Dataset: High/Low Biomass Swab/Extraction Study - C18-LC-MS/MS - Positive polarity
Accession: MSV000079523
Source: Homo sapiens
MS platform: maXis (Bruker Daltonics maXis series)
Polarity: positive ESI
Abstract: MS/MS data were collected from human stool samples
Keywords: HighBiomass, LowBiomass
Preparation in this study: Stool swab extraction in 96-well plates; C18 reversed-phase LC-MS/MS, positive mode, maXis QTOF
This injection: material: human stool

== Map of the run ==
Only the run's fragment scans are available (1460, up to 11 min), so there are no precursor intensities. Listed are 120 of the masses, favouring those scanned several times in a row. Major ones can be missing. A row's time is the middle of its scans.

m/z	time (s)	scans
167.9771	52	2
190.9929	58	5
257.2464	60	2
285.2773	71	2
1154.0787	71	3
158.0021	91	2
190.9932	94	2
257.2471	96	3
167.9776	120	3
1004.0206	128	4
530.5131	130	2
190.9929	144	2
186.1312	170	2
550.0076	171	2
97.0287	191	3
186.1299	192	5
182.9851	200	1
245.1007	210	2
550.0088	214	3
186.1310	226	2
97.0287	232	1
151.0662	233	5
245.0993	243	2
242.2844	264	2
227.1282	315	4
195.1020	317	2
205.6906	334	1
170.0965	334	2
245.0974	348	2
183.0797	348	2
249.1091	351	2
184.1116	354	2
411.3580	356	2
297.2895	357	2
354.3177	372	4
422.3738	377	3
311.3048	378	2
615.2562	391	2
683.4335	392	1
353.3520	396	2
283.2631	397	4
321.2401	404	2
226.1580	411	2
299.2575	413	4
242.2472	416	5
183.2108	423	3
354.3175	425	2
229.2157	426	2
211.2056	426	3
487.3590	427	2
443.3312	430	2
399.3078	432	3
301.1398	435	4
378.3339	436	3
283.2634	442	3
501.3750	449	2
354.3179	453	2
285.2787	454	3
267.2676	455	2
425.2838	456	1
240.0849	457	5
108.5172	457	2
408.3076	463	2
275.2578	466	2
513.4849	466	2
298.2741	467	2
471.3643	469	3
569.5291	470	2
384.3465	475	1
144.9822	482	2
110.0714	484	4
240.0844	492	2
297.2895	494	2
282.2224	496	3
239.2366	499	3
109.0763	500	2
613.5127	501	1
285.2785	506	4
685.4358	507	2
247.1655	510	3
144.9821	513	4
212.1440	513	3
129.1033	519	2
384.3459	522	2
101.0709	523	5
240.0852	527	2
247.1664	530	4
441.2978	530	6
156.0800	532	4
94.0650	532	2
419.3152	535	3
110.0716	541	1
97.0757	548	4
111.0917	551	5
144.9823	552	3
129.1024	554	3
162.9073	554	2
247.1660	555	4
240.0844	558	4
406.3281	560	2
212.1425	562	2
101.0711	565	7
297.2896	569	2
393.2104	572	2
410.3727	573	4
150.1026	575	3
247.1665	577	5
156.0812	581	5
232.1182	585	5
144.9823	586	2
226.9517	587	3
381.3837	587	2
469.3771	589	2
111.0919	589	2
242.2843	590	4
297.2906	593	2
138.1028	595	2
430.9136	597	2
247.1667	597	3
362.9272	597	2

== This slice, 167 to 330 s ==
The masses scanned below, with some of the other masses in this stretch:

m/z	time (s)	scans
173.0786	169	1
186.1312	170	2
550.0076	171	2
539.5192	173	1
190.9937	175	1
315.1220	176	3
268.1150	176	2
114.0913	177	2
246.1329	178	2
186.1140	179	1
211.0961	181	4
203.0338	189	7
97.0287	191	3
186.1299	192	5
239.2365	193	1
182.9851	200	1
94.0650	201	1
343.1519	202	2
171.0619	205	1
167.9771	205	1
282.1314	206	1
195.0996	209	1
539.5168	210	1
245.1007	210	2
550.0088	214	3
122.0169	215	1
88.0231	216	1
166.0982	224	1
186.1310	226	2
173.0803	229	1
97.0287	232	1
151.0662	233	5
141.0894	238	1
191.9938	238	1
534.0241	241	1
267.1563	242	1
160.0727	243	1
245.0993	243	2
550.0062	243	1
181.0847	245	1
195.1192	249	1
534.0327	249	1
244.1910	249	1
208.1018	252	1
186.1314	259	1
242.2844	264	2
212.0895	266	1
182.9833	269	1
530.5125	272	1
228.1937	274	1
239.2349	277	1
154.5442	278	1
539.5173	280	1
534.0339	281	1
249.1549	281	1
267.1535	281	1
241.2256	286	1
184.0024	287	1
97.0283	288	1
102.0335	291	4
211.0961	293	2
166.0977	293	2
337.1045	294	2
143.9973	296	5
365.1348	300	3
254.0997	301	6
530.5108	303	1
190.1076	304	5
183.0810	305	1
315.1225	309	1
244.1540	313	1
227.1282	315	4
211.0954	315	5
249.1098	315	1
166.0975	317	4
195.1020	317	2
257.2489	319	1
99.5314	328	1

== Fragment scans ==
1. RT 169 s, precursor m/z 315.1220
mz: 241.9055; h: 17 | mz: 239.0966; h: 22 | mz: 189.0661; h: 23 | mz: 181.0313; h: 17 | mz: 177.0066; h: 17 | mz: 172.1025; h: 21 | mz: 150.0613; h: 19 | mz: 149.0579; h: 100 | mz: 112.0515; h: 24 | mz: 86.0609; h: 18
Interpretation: Ion formula probably C18H19O5+. This scan alone may not settle the call. Some main peaks are unassigned, so the spectrum may be mixed.

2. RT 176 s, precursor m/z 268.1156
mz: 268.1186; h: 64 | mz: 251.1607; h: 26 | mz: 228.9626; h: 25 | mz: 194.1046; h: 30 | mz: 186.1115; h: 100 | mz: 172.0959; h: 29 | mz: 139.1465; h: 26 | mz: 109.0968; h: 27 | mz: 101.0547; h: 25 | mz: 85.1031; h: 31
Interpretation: Ion formula probably C11H19NNaO5+. This ion alone may not settle the call. Some main peaks are unassigned, so the spectrum may be mixed.

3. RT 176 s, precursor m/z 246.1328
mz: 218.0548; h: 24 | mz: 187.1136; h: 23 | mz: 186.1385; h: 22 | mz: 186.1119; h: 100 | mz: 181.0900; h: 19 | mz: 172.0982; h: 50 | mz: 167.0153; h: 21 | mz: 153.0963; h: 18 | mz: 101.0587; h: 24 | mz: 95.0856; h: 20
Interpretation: Ion formula probably C11H20NO5+. Some main peaks are unassigned, so the spectrum may be mixed.

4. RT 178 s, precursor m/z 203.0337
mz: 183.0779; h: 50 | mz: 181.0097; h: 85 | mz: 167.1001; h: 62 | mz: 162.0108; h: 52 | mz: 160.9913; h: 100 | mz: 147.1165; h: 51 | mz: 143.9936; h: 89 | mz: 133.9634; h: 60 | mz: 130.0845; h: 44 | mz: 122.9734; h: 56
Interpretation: Ion formula probably C9H8NaO4+. This ion alone may not settle the call. Some main peaks are unassigned, so the spectrum may be mixed.

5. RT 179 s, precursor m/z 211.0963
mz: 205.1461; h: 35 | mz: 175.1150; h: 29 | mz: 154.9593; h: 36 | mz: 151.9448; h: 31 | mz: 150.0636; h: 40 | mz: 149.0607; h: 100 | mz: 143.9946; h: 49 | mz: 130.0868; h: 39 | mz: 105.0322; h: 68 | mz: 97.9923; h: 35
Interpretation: Ion formula probably C11H15O4+. Some main peaks are unassigned, so the spectrum may be mixed.

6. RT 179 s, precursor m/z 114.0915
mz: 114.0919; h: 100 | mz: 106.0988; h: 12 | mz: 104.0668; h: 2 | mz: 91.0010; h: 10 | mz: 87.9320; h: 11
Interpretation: Ion formula probably C6H12NO+.

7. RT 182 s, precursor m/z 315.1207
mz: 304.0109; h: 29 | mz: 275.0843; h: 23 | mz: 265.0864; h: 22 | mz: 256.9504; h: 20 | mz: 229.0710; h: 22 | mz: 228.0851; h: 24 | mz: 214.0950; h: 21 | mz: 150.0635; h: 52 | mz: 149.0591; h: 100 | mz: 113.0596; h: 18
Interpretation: Ion formula probably C18H19O5+. This scan alone may not settle the call. Some main peaks are unassigned, so the spectrum may be mixed.

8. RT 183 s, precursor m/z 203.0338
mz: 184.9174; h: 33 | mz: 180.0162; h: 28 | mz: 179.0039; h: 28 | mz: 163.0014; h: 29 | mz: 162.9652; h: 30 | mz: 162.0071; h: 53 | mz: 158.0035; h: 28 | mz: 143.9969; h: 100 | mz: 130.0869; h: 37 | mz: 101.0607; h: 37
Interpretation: Ion formula probably C9H8NaO4+. This ion alone may not settle the call. Some main peaks are unassigned, so the spectrum may be mixed.

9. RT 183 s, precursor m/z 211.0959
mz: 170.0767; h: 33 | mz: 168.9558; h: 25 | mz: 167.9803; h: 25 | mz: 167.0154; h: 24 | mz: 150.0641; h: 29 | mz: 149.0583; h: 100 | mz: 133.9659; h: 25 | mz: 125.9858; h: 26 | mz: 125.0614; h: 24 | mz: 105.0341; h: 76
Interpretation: Composition C11H15O4+; not identified further. This scan alone may not settle the call. Some main peaks are unassigned, so the spectrum may be mixed.

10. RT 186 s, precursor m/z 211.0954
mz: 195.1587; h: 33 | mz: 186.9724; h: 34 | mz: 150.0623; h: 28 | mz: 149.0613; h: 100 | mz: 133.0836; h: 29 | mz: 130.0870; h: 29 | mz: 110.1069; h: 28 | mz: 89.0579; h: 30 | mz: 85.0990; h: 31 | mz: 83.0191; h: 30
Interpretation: Composition C11H15O4+; not identified further. This scan alone may not settle the call. Some main peaks are unassigned, so the spectrum may be mixed.

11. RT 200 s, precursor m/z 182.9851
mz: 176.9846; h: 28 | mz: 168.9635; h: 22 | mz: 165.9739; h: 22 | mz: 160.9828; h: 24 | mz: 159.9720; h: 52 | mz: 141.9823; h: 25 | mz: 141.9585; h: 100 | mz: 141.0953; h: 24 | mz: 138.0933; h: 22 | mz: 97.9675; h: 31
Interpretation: Not annotated.

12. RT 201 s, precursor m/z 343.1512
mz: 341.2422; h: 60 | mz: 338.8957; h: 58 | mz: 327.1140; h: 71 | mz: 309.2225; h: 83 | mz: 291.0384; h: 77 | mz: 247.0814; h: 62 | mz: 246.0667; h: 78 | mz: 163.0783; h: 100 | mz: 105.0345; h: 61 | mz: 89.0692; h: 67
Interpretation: Ion formula probably C20H23O5+. This scan alone may not settle the call. Some main peaks are unassigned, so the spectrum may be mixed.

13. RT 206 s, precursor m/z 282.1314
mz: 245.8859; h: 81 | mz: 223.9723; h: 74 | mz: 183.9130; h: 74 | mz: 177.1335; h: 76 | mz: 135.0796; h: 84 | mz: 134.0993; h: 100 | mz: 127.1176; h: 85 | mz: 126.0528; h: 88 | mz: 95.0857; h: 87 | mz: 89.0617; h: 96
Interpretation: Small ions: 95.0857 C7H11+.

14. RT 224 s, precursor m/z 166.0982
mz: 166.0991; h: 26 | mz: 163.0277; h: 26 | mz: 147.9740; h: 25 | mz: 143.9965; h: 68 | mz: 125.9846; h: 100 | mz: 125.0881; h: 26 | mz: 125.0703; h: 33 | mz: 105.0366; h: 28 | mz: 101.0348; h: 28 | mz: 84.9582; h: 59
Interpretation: Ion formula probably C8H12N3O+. This scan alone may not settle the call. Some main peaks are unassigned, so the spectrum may be mixed.

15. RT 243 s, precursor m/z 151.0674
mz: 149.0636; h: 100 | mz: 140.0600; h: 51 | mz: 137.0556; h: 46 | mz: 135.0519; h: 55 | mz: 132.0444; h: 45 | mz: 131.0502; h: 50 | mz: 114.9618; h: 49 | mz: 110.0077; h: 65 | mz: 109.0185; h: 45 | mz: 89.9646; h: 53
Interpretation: No annotation.

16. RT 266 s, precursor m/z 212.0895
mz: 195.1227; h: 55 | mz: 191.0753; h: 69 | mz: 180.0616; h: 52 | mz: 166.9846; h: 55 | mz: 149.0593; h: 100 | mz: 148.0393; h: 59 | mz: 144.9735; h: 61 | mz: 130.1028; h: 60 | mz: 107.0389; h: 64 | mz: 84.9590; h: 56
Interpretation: Ion formula probably C8H15NNaO4+. This ion alone may not settle the call. Some main peaks are unassigned, so the spectrum may be mixed.

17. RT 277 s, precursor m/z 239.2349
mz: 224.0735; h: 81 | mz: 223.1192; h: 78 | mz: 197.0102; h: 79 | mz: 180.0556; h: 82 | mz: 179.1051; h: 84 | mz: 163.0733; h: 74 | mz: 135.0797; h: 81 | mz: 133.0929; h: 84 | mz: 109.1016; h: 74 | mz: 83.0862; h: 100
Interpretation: Unassigned.

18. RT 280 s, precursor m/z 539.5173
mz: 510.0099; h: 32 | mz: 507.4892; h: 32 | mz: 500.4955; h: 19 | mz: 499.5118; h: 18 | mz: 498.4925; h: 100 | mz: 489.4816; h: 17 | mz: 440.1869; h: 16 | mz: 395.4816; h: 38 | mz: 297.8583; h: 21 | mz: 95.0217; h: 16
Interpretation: Losses from the precursor: CH4O to 507.4892.

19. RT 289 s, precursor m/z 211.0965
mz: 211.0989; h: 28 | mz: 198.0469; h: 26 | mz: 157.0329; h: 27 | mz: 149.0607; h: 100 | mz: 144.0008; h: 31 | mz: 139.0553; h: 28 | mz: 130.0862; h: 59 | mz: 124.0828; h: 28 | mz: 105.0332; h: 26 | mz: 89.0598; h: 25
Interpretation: Ion formula probably C11H15O4+. Some main peaks are unassigned, so the spectrum may be mixed.

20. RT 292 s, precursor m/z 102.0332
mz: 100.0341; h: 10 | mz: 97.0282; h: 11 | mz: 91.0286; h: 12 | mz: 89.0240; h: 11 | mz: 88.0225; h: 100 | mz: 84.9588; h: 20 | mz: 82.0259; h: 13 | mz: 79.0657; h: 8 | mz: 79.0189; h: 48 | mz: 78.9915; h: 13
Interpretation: Losses from the precursor: HF to 82.0259.

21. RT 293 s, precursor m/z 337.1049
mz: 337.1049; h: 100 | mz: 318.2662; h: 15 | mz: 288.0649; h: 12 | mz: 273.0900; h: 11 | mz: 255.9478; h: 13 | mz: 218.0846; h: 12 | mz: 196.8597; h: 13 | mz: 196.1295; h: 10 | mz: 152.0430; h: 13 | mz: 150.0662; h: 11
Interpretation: Ion formula probably C18H18NaO5+. This ion alone may not settle the call.

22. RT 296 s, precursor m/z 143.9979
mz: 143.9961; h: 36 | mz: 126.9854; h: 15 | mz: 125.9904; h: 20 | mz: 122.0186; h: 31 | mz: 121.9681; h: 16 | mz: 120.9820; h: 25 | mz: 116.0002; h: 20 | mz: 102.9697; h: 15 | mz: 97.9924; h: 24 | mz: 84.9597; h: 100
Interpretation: Likely inorganic or metal-containing ion.

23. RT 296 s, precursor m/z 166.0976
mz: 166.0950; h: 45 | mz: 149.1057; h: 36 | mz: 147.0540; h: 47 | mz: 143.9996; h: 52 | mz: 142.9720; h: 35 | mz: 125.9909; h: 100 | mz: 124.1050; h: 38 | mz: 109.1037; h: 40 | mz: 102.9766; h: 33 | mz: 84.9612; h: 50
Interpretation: Ion formula probably C8H12N3O+. This spectrum alone may not be enough to confirm it. Some main peaks are unassigned, so the spectrum may be mixed.

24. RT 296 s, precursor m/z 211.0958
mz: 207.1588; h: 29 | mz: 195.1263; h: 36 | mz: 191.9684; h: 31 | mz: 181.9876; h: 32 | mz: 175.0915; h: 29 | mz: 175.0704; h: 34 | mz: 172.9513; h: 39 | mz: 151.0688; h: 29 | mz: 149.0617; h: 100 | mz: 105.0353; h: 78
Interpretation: Ion formula probably C11H15O4+. This scan alone may not settle the call. Some main peaks are unassigned, so the spectrum may be mixed.

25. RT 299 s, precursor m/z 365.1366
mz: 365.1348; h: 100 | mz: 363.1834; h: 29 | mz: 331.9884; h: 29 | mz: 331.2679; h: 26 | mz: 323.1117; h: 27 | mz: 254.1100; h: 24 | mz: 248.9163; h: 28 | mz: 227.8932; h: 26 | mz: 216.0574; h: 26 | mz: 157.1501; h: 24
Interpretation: Ion formula probably C20H22NaO5+. This ion alone may not settle the call. Some main peaks are unassigned, so the spectrum may be mixed.

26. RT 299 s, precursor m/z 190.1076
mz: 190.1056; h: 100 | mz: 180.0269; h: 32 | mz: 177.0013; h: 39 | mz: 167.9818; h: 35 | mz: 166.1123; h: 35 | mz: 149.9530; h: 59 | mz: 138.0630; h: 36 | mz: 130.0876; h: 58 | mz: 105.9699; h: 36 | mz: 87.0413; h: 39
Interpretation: Ion formula probably C8H16NO4+. This scan alone may not settle the call. Some main peaks are unassigned, so the spectrum may be mixed.

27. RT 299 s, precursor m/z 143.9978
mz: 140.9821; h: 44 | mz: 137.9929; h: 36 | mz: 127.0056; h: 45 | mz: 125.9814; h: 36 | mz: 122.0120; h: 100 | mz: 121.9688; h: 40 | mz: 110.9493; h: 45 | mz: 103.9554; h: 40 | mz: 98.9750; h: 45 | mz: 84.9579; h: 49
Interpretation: Likely inorganic or metal-containing ion. This scan alone may not settle the call.

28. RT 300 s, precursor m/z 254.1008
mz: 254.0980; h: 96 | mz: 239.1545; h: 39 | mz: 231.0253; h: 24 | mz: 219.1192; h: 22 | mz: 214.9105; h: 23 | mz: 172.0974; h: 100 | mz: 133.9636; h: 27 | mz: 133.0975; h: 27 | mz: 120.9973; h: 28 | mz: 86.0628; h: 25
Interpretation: Not annotated.

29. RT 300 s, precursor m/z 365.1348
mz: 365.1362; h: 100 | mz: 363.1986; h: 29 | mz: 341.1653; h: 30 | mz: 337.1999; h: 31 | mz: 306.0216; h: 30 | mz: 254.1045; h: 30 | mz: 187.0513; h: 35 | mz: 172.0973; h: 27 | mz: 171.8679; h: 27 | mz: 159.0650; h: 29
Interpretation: Ion formula probably C20H22NaO5+. This ion alone may not settle the call. Some main peaks are unassigned, so the spectrum may be mixed.

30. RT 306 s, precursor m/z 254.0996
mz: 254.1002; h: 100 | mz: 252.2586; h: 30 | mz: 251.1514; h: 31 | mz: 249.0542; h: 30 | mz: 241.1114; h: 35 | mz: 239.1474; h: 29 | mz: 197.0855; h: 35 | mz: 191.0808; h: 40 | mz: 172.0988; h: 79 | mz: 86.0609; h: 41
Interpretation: Ion formula probably C10H17NNaO5+. This scan alone may not settle the call. Some main peaks are unassigned, so the spectrum may be mixed.

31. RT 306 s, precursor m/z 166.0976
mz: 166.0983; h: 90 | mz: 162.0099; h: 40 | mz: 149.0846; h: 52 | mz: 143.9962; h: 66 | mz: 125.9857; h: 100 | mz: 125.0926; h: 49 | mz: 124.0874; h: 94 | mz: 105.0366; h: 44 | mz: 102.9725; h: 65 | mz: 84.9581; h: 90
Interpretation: Losses from the precursor: C2H2O to 124.0874.

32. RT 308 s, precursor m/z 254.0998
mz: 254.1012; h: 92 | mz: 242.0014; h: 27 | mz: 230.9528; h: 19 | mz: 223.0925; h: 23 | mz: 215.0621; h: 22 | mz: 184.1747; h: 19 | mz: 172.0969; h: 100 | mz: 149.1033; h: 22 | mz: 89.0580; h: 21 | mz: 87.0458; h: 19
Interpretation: Ion formula probably C10H17NNaO5+.

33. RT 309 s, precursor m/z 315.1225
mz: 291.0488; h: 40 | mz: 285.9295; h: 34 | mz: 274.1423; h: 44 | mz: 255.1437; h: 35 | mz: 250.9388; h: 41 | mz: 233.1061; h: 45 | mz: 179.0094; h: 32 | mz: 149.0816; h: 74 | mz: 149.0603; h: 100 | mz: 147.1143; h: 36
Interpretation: Ion formula probably C18H19O5+. This scan alone may not settle the call. Some main peaks are unassigned, so the spectrum may be mixed.

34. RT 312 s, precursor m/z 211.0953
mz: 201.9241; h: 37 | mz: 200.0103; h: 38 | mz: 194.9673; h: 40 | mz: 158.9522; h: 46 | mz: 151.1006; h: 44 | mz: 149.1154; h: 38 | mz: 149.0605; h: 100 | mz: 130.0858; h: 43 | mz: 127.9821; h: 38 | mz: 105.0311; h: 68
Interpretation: Ion formula probably C11H15O4+. This scan alone may not settle the call. Some main peaks are unassigned, so the spectrum may be mixed.

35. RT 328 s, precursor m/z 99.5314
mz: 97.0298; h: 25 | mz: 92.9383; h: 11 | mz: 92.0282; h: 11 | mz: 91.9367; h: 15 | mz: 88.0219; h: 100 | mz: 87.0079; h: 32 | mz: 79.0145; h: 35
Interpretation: Not annotated.

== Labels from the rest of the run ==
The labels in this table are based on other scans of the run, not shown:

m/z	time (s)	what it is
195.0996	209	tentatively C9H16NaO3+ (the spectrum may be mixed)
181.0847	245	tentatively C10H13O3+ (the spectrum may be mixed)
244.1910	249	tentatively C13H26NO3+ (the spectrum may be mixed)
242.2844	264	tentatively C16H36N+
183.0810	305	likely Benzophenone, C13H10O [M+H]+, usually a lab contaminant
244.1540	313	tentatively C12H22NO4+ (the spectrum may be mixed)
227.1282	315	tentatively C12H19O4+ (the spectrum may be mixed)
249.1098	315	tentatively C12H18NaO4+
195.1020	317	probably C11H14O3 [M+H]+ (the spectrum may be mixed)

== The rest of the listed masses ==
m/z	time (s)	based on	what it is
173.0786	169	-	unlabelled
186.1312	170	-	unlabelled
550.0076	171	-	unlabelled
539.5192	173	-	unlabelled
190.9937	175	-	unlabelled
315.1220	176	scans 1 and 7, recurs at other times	tentatively C18H19O5+ (the spectrum may be mixed) (perhaps background, or a peak's tail)
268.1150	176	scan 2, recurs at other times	tentatively C11H19NNaO5+ (the spectrum may be mixed) (perhaps background, or a peak's tail)
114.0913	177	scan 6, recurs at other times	tentatively C6H12NO+ (perhaps background, or a peak's tail)
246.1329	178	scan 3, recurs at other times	tentatively C11H20NO5+ (the spectrum may be mixed) (perhaps background, or a peak's tail)
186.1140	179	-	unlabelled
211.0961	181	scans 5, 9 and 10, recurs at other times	tentatively C11H15O4+ (the spectrum may be mixed) (perhaps background, or a peak's tail)
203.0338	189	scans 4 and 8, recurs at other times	tentatively C9H8NaO4+ (the spectrum may be mixed) (perhaps background, or a peak's tail)
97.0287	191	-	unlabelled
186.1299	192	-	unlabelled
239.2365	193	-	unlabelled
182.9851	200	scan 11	unlabelled
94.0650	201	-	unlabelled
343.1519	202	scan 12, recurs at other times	tentatively C20H23O5+ (the spectrum may be mixed) (perhaps background, or a peak's tail)
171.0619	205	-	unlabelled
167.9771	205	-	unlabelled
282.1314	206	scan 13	unlabelled
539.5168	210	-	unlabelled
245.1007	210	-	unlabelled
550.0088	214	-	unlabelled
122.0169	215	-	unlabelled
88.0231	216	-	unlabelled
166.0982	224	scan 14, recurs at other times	tentatively C8H12N3O+ (the spectrum may be mixed) (perhaps background, or a peak's tail)
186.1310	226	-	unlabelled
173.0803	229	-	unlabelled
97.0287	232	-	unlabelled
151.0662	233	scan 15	unlabelled
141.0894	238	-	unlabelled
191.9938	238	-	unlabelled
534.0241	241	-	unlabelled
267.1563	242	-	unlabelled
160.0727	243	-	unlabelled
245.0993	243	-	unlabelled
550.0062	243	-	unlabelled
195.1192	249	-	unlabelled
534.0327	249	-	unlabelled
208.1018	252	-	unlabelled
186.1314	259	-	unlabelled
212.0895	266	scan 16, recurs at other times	tentatively C8H15NNaO4+ (the spectrum may be mixed) (perhaps background, or a peak's tail)
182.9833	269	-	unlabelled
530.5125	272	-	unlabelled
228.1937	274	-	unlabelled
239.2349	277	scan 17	unlabelled
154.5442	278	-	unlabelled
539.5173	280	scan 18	unlabelled
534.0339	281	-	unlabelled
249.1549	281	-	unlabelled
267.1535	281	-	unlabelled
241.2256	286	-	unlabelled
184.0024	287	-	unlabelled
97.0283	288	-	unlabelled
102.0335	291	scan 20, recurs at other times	unlabelled (perhaps background, or a peak's tail)
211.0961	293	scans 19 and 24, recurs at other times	tentatively C11H15O4+ (the spectrum may be mixed) (perhaps background, or a peak's tail)
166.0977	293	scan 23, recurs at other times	tentatively C8H12N3O+ (the spectrum may be mixed) (perhaps background, or a peak's tail)
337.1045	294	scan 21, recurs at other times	tentatively C18H18NaO5+ (perhaps background, or a peak's tail)
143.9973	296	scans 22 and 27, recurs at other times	probably an inorganic or metal-containing ion (perhaps background, or a peak's tail)
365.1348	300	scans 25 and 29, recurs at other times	tentatively C20H22NaO5+ (the spectrum may be mixed) (perhaps background, or a peak's tail)
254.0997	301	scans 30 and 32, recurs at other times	tentatively C10H17NNaO5+ (the spectrum may be mixed) (perhaps background, or a peak's tail)
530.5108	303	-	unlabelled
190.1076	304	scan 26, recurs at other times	tentatively C8H16NO4+ (the spectrum may be mixed) (perhaps background, or a peak's tail)
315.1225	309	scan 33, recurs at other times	tentatively C18H19O5+ (the spectrum may be mixed) (perhaps background, or a peak's tail)
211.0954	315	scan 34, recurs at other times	tentatively C11H15O4+ (the spectrum may be mixed) (perhaps background, or a peak's tail)
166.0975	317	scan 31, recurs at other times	unlabelled (perhaps background, or a peak's tail)
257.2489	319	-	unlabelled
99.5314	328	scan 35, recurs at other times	unlabelled (perhaps background, or a peak's tail)